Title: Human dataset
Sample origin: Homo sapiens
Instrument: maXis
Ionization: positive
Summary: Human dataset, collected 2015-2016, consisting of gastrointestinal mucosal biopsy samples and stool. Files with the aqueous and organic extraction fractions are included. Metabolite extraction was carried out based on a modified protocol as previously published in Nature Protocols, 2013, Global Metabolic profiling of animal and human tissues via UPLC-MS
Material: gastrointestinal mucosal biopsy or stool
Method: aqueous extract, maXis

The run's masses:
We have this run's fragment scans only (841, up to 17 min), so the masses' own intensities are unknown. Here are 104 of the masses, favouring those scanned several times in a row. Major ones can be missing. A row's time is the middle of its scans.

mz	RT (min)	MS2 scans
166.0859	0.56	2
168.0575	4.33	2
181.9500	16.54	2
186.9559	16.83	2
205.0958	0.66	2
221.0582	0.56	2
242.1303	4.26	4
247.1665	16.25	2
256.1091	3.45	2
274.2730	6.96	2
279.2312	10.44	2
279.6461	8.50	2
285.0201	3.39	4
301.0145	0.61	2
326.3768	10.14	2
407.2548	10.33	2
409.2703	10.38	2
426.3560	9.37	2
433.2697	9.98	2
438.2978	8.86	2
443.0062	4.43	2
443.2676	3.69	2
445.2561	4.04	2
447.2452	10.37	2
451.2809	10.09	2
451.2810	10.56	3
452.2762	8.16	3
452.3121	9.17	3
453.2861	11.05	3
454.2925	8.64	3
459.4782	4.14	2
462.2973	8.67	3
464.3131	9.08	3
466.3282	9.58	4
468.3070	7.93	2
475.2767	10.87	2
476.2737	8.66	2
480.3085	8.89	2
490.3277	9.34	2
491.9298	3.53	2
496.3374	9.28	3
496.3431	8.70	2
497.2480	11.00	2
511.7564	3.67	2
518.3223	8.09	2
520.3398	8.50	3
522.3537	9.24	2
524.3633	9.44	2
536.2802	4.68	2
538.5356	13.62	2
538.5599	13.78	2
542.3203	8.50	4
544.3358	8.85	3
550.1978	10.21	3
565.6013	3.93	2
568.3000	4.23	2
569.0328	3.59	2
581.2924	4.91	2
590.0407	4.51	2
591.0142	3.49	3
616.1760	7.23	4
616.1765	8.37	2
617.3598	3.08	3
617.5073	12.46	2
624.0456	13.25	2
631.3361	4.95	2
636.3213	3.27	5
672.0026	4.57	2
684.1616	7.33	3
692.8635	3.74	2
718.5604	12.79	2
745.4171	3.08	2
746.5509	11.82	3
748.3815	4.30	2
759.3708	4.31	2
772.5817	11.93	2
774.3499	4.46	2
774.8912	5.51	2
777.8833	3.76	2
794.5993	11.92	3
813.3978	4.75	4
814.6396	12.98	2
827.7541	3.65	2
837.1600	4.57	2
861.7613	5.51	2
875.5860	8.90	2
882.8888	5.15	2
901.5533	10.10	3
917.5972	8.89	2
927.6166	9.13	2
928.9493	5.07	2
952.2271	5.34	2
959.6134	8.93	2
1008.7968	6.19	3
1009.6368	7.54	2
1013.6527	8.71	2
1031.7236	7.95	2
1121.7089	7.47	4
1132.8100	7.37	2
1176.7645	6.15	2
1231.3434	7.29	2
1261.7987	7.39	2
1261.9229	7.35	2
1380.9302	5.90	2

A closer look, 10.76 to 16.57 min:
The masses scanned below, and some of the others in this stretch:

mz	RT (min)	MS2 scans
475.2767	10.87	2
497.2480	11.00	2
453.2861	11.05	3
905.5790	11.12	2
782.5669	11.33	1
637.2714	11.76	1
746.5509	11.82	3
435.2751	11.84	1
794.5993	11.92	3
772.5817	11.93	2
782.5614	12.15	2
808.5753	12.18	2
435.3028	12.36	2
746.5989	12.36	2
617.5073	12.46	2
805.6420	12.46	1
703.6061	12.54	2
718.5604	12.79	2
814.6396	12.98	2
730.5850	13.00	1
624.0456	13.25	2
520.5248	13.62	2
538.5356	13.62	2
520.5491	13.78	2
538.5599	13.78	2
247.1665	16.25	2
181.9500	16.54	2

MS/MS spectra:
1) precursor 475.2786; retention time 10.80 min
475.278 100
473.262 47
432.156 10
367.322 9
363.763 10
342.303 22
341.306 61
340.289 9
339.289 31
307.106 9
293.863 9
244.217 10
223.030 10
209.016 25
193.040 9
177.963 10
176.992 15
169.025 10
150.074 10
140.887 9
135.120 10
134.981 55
Tentative composition C22H45NaO7P+.
Possible structures for C22H45O7P [M+Na]+ (probability): CCCCCCCCCCCCCCCCCC(=O)OCC(O)COP(=O)(O)OC: 39% | none of these: 61%
Peak formulas, by exact mass: 134.981 CH5NaO4P+ | 176.992 C3H7NaO5P+ | 341.306 C21H41O3+ | 475.278 precursor

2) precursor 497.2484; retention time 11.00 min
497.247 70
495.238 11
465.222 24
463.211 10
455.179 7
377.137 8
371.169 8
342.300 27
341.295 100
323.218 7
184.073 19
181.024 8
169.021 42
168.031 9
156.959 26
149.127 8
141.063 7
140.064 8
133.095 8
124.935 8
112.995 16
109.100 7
Precursor loses CH4O to 465.222. Candidate ion formulas, none certain: C25H41N2O4S2+ 0.09. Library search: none.

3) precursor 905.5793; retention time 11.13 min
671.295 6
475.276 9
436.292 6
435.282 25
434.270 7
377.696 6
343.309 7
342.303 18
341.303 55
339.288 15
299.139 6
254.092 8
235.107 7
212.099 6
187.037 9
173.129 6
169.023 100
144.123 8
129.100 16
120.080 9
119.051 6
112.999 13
Fragments with one fitting formula: 169.023 C6H5N2O4+, 144.123 C5H14N5+. Formula: undetermined. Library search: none.

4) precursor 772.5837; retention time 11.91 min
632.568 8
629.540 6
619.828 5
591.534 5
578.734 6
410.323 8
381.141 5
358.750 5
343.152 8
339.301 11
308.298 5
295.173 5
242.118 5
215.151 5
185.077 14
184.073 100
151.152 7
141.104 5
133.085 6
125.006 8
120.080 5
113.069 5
Tentative composition C43H83NO8P+. Likely class: Glycerophospholipids.
Peak formulas, by exact mass: 184.073 C5H15NO4P+ | 242.118 C15H16NO2+ | 410.323 C24H44NO4+ | 591.534 C38H71O4+ | 632.568 C37H79NO4P+

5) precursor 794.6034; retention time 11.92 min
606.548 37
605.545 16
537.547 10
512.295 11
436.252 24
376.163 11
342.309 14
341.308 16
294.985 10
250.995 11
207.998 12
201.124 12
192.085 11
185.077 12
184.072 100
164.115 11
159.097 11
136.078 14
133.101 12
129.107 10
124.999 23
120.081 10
Likely the lipid PC O-38:5 (C46H84NO7P, [M+H]+).
Peak formulas, by exact mass: 124.999 C2H6O4P+ | 133.101 C10H13+ | 184.072 C5H15NO4P+ | 606.548 C38H72NO4+

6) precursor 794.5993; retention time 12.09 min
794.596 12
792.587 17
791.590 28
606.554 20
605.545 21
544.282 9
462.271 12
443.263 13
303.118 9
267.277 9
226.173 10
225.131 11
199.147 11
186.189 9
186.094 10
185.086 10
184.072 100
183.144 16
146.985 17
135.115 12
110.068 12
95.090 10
A weak lead: PC O-38:5, C46H84NO7P, [M+H]+. A better scan would help confirm this.
Peak formulas, by exact mass: 146.985 C4H4O4P+ | 184.072 C5H15NO4P+ | 199.147 C15H19+ | 606.554 C35H77NO4P+ | 794.596 precursor

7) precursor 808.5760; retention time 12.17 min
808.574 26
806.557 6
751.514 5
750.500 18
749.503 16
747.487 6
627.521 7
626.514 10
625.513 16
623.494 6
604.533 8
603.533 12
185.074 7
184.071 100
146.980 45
Tentative composition C44H84NNaO8P+. Another ion of the same compound would help confirm this.
Peak formulas, by exact mass: 146.980 C2H5NaO4P+ | 749.503 C41H75NaO8P+ loss of C3H9N | 750.500 C40H74NNaO8P+ loss of C4H10 | 808.574 precursor

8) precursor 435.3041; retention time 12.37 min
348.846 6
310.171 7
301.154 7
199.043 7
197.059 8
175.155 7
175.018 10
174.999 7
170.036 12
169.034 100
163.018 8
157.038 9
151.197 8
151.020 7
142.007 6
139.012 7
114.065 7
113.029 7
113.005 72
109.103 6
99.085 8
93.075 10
Fragments with one fitting formula: 139.012 C5H3N2O3+, 114.065 C4H8N3O+. Formula: undetermined. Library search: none.

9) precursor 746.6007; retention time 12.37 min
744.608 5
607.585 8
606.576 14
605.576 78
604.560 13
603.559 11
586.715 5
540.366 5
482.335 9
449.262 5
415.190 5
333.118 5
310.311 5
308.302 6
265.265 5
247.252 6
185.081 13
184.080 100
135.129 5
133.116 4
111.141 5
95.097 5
Tentative composition C42H85NO7P+. A better scan would help confirm this.
Peak formulas, by exact mass: 310.311 C20H40NO+ | 449.262 C22H42O7P+

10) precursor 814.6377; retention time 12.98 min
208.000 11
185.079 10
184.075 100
Tentative composition C45H89N3O7P+.
Peak formulas, by exact mass: 184.075 C12H10NO+

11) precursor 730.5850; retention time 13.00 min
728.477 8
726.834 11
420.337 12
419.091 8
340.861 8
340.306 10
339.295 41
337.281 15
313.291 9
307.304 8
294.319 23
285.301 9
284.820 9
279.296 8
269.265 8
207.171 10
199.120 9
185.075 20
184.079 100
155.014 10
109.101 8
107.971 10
Tentative composition C40H81N3O6P+. Much of the strong signal is not assigned to this ion.

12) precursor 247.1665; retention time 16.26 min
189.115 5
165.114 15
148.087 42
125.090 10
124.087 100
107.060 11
Tentative composition C12H19N6+.
Peak formulas, by exact mass: 107.060 C6H7N2+ | 124.087 C6H10N3+ | 148.087 C8H10N3+ loss of C4H9N3 | 165.114 C8H13N4+ loss of C4H6N2

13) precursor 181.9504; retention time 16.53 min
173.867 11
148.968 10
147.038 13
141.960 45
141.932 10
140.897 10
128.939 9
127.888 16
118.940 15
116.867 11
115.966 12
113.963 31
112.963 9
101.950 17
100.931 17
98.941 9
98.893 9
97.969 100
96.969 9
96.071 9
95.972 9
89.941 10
Likely inorganic or metal-containing ion. A better scan would help confirm this.

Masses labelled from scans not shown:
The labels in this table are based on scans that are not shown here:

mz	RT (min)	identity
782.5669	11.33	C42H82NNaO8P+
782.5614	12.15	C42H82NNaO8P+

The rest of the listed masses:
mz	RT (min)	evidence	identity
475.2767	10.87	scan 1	tentatively C22H45NaO7P+
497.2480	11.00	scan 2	unassigned
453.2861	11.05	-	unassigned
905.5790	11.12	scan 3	unassigned
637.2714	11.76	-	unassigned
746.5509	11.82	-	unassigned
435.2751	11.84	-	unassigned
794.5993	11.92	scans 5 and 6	likely PC O-38:5, C46H84NO7P [M+H]+
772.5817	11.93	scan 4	tentatively C43H83NO8P+
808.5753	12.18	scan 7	tentatively C44H84NNaO8P+
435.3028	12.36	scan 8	unassigned
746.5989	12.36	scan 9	tentatively C42H85NO7P+
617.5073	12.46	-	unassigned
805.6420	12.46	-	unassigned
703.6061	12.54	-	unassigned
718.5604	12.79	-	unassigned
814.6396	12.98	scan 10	tentatively C45H89N3O7P+
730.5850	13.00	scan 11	tentatively C40H81N3O6P+ (the spectrum may be mixed)
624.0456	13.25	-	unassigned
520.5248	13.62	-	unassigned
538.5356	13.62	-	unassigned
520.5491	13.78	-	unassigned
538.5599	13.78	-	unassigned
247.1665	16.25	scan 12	tentatively C12H19N6+
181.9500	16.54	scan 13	probably an inorganic or metal-containing ion